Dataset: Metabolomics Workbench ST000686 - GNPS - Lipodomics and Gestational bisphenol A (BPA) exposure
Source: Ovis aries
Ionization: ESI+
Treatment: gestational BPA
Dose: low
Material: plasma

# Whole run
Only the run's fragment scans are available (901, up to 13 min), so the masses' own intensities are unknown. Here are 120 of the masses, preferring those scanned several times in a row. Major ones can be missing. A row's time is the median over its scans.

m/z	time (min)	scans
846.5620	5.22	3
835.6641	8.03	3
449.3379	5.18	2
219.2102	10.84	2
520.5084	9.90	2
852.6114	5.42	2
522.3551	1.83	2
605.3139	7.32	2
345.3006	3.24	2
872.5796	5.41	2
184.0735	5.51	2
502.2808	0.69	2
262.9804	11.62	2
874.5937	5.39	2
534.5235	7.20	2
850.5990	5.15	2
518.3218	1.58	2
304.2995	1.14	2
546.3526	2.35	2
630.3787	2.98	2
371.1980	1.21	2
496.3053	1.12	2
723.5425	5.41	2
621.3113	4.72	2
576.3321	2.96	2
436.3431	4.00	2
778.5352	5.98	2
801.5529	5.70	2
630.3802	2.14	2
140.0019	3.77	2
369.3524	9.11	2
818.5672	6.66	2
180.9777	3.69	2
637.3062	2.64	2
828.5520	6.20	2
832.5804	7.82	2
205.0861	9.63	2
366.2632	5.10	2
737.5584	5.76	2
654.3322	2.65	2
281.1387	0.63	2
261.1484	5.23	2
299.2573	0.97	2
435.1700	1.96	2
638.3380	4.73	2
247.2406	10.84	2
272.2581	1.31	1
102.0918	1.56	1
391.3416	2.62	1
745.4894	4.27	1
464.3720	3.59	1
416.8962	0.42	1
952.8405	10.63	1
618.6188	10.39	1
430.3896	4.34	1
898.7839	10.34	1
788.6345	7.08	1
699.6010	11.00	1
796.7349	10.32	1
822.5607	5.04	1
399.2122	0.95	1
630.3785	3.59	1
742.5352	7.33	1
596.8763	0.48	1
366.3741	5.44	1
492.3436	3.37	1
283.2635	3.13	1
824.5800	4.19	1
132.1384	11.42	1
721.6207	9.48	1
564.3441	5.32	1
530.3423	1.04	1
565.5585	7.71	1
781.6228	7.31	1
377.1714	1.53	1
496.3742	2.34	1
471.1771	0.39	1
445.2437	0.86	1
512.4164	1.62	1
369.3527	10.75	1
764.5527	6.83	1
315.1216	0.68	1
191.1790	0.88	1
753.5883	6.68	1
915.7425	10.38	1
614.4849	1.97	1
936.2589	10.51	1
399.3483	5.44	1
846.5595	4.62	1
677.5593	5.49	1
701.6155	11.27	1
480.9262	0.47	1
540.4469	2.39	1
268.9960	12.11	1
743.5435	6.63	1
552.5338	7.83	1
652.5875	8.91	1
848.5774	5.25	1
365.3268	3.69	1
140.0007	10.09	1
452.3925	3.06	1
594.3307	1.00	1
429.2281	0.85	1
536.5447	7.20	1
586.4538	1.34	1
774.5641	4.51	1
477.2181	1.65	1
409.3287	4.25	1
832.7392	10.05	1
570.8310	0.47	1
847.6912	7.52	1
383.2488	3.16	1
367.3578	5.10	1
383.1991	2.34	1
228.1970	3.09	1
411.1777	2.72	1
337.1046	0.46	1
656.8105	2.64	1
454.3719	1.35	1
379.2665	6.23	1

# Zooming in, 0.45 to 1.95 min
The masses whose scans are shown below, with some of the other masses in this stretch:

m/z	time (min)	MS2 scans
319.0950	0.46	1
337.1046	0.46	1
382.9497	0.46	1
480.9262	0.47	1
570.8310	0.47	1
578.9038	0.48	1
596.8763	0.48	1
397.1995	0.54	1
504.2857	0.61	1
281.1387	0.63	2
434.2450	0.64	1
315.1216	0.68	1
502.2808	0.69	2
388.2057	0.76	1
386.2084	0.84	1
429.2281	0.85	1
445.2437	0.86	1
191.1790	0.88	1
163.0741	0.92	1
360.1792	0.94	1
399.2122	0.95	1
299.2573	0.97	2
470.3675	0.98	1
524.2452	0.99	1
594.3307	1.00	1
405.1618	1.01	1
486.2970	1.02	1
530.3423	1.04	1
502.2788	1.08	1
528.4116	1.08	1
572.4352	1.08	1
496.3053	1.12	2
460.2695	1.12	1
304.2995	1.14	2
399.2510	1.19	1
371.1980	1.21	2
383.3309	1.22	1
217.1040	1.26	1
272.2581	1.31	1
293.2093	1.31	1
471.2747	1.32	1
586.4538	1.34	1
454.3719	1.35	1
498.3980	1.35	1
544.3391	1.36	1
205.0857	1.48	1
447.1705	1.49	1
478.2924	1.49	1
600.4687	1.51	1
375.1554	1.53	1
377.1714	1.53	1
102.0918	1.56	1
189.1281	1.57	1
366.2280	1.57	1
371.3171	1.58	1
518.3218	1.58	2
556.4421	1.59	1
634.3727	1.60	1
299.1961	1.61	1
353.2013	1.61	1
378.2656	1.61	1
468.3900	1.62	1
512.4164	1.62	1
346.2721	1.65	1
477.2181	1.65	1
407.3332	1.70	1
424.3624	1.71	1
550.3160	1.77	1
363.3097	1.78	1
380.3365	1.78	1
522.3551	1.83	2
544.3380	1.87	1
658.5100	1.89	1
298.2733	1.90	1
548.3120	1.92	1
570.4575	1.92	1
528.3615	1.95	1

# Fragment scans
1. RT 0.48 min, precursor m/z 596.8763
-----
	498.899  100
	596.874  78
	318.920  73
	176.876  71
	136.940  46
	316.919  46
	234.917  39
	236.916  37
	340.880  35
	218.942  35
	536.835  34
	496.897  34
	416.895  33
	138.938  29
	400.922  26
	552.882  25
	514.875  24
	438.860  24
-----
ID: Likely inorganic or metal-containing ion.

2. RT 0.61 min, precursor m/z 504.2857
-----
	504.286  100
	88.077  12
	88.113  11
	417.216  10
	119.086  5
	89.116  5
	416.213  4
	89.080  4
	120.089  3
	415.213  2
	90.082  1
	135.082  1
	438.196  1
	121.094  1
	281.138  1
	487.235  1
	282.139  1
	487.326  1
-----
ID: Small ions: 119.086 C9H11+, 88.113 C5H14N+, 88.077 C4H10NO+.

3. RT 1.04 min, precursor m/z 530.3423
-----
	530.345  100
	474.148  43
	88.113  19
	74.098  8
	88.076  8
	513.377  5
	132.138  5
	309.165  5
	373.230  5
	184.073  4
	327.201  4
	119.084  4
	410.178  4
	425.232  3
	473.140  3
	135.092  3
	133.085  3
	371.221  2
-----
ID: Small ions: 132.138 C7H18NO+, 88.113 C5H14N+, 88.076 C4H10NO+.

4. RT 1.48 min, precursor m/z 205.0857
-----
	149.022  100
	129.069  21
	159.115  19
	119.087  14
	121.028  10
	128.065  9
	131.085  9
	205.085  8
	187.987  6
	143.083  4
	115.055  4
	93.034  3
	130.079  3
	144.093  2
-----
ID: The ion is C12H13O3+. Likely class: Benzene and substituted derivatives.
Peak formulas, by exact mass: 119.087: C9H11+; 121.028: C7H5O2+; 129.069: C10H9+; 131.085: C10H11+; 149.022: C8H5O3+; 205.085: precursor

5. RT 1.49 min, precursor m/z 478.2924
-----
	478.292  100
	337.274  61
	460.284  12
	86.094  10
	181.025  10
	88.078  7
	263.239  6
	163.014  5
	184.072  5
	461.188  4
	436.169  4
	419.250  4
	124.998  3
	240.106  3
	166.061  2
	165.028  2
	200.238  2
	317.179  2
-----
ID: The ion is C23H45NO7P+.
Peak formulas, by exact mass: 163.014: C5H8O4P+; 181.025: C5H10O5P+; 337.274: C21H37O3+; 460.284: C23H43NO6P+; 478.292: precursor

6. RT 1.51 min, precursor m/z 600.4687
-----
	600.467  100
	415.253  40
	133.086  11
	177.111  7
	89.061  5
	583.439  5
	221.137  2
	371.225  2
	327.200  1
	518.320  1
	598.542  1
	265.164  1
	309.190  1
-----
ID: [M+NH4]+ of C30H62O10; a weak lead is Polidocanol, CCCCCCCCCCCCOCCOCCOCCOCCOCCOCCOCCOCCOCCO or something close to it.
Peak formulas, by exact mass: 89.061: C4H9O2+; 133.086: C6H13O3+; 177.111: C8H17O4+; 221.137: C10H21O5+; 371.225: C16H35O9+; 415.253: C18H39O10+; 583.439: C30H63O10+; 600.467: precursor

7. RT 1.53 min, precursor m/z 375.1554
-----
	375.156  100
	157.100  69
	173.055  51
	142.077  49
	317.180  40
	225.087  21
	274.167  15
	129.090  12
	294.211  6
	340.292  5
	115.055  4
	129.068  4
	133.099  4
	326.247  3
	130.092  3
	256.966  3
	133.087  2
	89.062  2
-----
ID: Likely formula C22H24O4 ([M+Na]+, ion C22H24NaO4+).
Peak formulas, by exact mass: 115.055: C9H7+; 142.077: C11H10+•; 157.100: C12H13+; 225.087: C13H14NaO2+; 375.156: precursor

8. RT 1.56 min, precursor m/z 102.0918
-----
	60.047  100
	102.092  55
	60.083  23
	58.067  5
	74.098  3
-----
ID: Ion formula probably C5H12NO+.

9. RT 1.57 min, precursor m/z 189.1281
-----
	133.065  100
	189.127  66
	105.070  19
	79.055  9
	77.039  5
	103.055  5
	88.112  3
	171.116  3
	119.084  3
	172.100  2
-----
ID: The ion is C13H17O+.
Peak formulas, by exact mass: 77.039: C6H5+; 79.055: C6H7+; 103.055: C8H7+; 105.070: C8H9+; 133.065: C9H9O+; 189.127: precursor

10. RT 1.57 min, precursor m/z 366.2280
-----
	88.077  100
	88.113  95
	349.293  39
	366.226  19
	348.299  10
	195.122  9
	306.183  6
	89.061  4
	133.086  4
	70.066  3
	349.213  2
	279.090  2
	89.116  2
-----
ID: Small ions: 88.113 C5H14N+, 88.077 C4H10NO+.

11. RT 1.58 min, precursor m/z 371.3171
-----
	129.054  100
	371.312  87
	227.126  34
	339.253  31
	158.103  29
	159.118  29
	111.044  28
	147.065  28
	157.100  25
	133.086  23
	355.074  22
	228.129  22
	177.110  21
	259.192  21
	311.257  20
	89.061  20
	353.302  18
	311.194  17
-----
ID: Ion formula probably C22H43O4+.

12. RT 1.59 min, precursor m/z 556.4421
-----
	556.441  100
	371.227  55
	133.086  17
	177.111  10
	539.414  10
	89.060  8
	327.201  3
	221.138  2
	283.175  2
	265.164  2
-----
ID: Likely Octaethylene glycol monododecyl ether, CCCCCCCCCCCCOCCOCCOCCOCCOCCOCCOCCOCCO or a close isomer (C28H58O9, [M+NH4]+).
Peak formulas, by exact mass: 89.060: C4H9O2+; 133.086: C6H13O3+; 177.111: C8H17O4+; 221.138: C10H21O5+; 327.201: C14H31O8+; 371.227: C16H35O9+; 539.414: C28H59O9+; 556.441: precursor

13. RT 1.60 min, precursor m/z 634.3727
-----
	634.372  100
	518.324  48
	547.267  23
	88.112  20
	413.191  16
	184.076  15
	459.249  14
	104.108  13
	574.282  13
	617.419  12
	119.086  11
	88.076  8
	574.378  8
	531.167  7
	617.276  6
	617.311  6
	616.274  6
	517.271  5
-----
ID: Small ions: 119.086 C9H11+, 104.108 C5H14NO+, 88.112 C5H14N+, 88.076 C4H10NO+. Possible markers: 104.108 (choline).

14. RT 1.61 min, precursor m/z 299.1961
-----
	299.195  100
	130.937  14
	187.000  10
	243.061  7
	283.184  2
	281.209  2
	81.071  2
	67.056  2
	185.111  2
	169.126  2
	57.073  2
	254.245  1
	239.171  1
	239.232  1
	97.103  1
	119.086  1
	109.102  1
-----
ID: Small ions: 119.086 C9H11+, 109.102 C8H13+, 81.071 C6H9+.

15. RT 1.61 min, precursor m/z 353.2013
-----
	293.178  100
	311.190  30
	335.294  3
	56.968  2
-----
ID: Precursor loses C2H2O to 311.190, C2H4O2 to 293.178.

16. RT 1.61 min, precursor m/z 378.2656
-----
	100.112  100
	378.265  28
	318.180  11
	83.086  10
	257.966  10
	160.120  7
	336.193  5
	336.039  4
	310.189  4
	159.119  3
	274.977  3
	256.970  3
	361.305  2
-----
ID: Likely formula C22H35NO4 ([M+H]+, ion C22H36NO4+). A better scan would help confirm this.
Peak formulas, by exact mass: 83.086: C6H11+; 100.112: C6H14N+; 378.265: precursor

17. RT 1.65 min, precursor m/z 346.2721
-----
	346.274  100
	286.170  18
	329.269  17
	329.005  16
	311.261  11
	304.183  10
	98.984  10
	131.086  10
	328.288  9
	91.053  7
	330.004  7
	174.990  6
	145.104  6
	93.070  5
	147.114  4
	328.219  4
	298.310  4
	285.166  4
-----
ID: Ion formula probably C22H36NO2+. A better scan would help confirm this.

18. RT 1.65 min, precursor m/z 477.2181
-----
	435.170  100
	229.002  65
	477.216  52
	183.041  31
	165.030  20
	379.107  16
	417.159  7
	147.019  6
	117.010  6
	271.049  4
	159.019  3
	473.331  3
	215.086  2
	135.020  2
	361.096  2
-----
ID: Ion formula probably C22H39O7P2+.
Peak formulas, by exact mass: 147.019: C5H8O3P+; 165.030: C5H10O4P+; 229.002: C5H11O6P2+; 271.049: C8H17O6P2+; 379.107: C15H25O7P2+; 417.159: C19H31O6P2+; 435.170: C19H33O7P2+; 477.216: precursor

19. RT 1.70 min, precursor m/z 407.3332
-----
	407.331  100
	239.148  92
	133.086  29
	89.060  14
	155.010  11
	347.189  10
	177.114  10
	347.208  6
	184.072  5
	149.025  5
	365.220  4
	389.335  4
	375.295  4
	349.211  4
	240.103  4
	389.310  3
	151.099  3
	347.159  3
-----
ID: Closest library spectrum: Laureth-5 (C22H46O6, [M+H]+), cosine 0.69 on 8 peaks; too weak to name it. Small ions: 89.060 C4H9O2+. Possible markers: 89.060 (polyethylene glycol unit).

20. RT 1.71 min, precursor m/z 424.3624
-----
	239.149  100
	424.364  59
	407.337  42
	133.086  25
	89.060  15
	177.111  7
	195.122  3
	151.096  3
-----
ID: Likely Laureth-5, CCCCCCCCCCCCOCCOCCOCCOCCOCCO or a close isomer (C22H46O6, [M+NH4]+). Likely class: Organooxygen compounds.
Peak formulas, by exact mass: 239.149: C10H23O6+; 407.337: C22H47O6+; 424.364: precursor

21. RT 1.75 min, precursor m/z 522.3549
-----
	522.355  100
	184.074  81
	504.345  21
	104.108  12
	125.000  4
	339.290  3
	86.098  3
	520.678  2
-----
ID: Fragments are those of a lysophosphatidylcholine. Mass fits LPC 18:1, C26H52NO7P, as [M+H]+.
Peak formulas, by exact mass: 104.108: C5H14NO+; 125.000: C2H6O4P+; 184.074: C5H15NO4P+; 504.345: C26H51NO6P+; 522.355: precursor

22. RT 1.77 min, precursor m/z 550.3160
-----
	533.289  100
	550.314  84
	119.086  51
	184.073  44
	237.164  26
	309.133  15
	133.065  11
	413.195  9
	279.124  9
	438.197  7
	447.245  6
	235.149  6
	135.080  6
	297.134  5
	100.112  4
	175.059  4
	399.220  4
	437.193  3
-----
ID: Candidate ion formulas, none certain: C33H44NO6+, score 0.56; C26H49NO9P+, score 0.35; C28H44N3O8+, score 0.09. If C33H44NO6+: fragment formulas: 533.289 C33H41O6+, 413.195 C24H29O6+, 309.133 C16H21O6+, 297.134 C15H21O6+, 279.124 C15H19O5+, 237.164 C18H21+, 235.149 C18H19+, 135.080 C9H11O+, 133.065 C9H9O+, 119.086 C9H11+. Precursor loses NH3 to 533.289.

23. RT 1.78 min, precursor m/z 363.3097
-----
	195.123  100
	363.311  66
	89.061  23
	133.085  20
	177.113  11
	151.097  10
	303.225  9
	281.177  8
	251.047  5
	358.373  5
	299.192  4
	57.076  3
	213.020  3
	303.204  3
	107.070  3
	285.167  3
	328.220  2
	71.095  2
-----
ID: [M+H]+ of C20H42O5; a weak lead is 3,6,9,12-Tetraoxatetracosan-1-ol, CCCCCCCCCCCCOCCOCCOCCOCCO or something close to it.
Chance of each structure for C20H42O5 [M+H]+: 3,6,9,12-Tetraoxatetracosan-1-ol, CCCCCCCCCCCCOCCOCCOCCOCCO: 47%; 2-[2-[2-(2-dodecan-2-yloxyethoxy)ethoxy]ethoxy]ethanol, CCCCCCCCCCC(C)OCCOCCOCCOCCO: 7%; not listed: 46%
Peak formulas, by exact mass: 151.097: C6H15O4+; 195.123: C8H19O5+; 363.311: precursor

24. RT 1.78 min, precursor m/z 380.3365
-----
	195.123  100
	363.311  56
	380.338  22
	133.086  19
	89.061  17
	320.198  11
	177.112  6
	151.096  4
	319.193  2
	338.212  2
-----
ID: Elutes with scan 23, and together they fit one molecule, C20H42O5, as [M+H]+ there and [M+NH4]+ here. Likely 3,6,9,12-Tetraoxatetracosan-1-ol, CCCCCCCCCCCCOCCOCCOCCOCCO or a close isomer (C20H42O5, [M+NH4]+).
Peak formulas, by exact mass: 195.123: C8H19O5+; 363.311: C20H43O5+; 380.338: precursor

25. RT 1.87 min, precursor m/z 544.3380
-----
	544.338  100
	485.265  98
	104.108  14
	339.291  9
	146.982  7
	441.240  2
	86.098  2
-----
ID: Comes out with scan 21, and the two masses fit one molecule, C26H52NO7P, as [M+H]+ there and [M+Na]+ here. Tentatively the lipid LPC 18:1 (C26H52NO7P, [M+Na]+). This ion alone may not settle the call.
Peak formulas, by exact mass: 146.982: C2H5NaO4P+; 339.291: C21H39O3+; 485.265: C23H43NaO7P+; 544.338: precursor

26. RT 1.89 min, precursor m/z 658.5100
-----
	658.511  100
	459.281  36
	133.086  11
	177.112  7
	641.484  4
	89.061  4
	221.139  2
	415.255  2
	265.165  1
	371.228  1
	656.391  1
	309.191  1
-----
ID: Likely formula C33H68O11 ([M+NH4]+, ion C33H72NO11+).
Chance of each structure for C33H68O11 [M+NH4]+: CCCCCCCCCCCC(C)OCCOCCOCCOCCOCCOCCOCCOCCOCCOCCO: 28%; C13-Alcohol-10-ethoxylate, CCCCCCCCCCCCCOCCOCCOCCOCCOCCOCCOCCOCCOCCOCCO: 10%; not listed: 62%
Peak formulas, by exact mass: 89.061: C4H9O2+; 133.086: C6H13O3+; 177.112: C8H17O4+; 221.139: C10H21O5+; 415.255: C18H39O10+; 459.281: C20H43O11+; 641.484: C33H69O11+; 658.511: precursor

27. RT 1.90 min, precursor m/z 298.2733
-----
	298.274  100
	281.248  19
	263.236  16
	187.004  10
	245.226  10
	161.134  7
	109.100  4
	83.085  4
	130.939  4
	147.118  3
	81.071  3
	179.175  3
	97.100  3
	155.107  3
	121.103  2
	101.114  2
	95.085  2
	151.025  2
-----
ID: The ion is C18H36NO2+.
Peak formulas, by exact mass: 81.071: C6H9+; 83.085: C6H11+; 95.085: C7H11+; 97.100: C7H13+; 155.107: C9H15O2+; 161.134: C12H17+; 245.226: C18H29+; 263.236: C18H31O+; 281.248: C18H33O2+; 298.274: precursor

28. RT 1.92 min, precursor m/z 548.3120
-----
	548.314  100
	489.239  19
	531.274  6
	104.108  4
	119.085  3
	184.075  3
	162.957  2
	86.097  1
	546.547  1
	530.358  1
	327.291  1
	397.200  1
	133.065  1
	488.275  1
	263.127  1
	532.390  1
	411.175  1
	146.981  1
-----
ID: Precursor loses C3H9N to 489.239. Small ions: 119.085 C9H11+, 104.108 C5H14NO+, 86.097 C5H12N+. Possible markers: 104.108 (choline).

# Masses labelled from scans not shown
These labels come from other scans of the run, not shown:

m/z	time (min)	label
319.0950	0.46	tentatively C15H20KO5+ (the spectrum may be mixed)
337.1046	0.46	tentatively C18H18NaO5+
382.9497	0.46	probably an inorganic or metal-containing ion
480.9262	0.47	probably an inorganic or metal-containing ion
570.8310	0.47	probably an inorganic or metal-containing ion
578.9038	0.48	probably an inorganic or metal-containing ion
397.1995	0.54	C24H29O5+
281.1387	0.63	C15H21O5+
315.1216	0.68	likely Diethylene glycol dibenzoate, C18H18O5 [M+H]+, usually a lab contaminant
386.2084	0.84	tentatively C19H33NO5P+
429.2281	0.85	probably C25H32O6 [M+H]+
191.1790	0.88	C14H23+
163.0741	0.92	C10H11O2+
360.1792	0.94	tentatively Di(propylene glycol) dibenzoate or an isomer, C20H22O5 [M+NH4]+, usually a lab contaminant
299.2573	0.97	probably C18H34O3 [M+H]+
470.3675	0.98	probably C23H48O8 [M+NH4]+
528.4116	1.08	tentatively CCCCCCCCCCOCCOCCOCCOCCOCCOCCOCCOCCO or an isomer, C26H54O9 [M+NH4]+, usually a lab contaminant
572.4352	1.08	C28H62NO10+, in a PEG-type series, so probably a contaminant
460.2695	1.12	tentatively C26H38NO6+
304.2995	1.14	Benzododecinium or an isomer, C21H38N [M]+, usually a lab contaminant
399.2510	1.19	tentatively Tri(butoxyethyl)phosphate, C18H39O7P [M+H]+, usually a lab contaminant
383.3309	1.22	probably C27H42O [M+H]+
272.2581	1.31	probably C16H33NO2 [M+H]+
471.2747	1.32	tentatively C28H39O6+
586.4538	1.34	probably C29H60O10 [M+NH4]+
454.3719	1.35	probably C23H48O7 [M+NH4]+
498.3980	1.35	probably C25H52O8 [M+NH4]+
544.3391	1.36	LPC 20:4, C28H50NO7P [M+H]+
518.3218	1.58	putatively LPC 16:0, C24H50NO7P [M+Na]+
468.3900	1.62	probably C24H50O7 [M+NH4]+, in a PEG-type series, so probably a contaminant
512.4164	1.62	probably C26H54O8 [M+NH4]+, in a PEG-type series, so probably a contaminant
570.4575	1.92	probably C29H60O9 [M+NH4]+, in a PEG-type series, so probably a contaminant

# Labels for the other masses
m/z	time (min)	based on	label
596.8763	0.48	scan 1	probably an inorganic or metal-containing ion
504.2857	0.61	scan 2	unlabelled
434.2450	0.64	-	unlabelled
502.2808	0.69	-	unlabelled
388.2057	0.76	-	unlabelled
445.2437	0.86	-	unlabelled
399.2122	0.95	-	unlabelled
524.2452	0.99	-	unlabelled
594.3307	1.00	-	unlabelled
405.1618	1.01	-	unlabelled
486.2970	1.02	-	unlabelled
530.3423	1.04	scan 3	unlabelled
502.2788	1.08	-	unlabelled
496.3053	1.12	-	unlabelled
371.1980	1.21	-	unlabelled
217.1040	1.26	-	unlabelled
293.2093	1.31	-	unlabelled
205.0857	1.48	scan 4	C12H13O3+
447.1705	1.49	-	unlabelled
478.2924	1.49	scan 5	C23H45NO7P+
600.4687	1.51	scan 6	tentatively Polidocanol or an isomer, C30H62O10 [M+NH4]+, usually a lab contaminant
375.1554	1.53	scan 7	probably C22H24O4 [M+Na]+
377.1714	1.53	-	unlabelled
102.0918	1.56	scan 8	tentatively C5H12NO+
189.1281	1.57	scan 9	C13H17O+
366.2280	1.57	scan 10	unlabelled
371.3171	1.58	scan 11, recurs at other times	tentatively C22H43O4+ (perhaps background, or a peak's tail)
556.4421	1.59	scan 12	likely Octaethylene glycol monododecyl ether or an isomer, C28H58O9 [M+NH4]+, usually a lab contaminant
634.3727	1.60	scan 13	unlabelled
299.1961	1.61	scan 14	unlabelled
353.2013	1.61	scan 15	unlabelled
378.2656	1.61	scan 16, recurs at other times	probably C22H35NO4 [M+H]+ (perhaps background, or a peak's tail)
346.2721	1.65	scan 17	tentatively C22H36NO2+
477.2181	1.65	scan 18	tentatively C22H39O7P2+
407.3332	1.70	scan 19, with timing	probably [M+H]+ of the molecule that gives 424.3624 (likely Laureth-5 or an isomer), usually a lab contaminant
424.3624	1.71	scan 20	likely Laureth-5 or an isomer, C22H46O6 [M+NH4]+, usually a lab contaminant
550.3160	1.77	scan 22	unlabelled
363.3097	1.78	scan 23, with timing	probably [M+H]+ of the molecule that gives 380.3365 (likely 3,6,9,12-Tetraoxatetracosan-1-ol or an isomer), usually a lab contaminant
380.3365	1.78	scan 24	likely 3,6,9,12-Tetraoxatetracosan-1-ol or an isomer, C20H42O5 [M+NH4]+, usually a lab contaminant
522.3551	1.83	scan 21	LPC 18:1, C26H52NO7P [M+H]+
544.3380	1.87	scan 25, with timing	probably [M+Na]+ of the molecule that gives 522.3551 (LPC 18:1)
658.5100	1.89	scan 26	probably C33H68O11 [M+NH4]+, in a PEG-type series, so probably a contaminant
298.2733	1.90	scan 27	C18H36NO2+
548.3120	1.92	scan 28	unlabelled
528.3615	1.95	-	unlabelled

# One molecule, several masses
- At 1.71 min, 2 masses probably come from one molecule, likely Laureth-5 or an isomer (C22H46O6), usually a lab contaminant: 424.3624 [M+NH4]+ and 407.3332 [M+H]+.
- At 1.78 min, 2 masses probably come from one molecule, likely 3,6,9,12-Tetraoxatetracosan-1-ol or an isomer (C20H42O5), usually a lab contaminant: 380.3365 [M+NH4]+ and 363.3097 [M+H]+.
- At 1.83 min, 2 masses probably come from one molecule, LPC 18:1 (C26H52NO7P): 522.3551 [M+H]+ and 544.3380 [M+Na]+.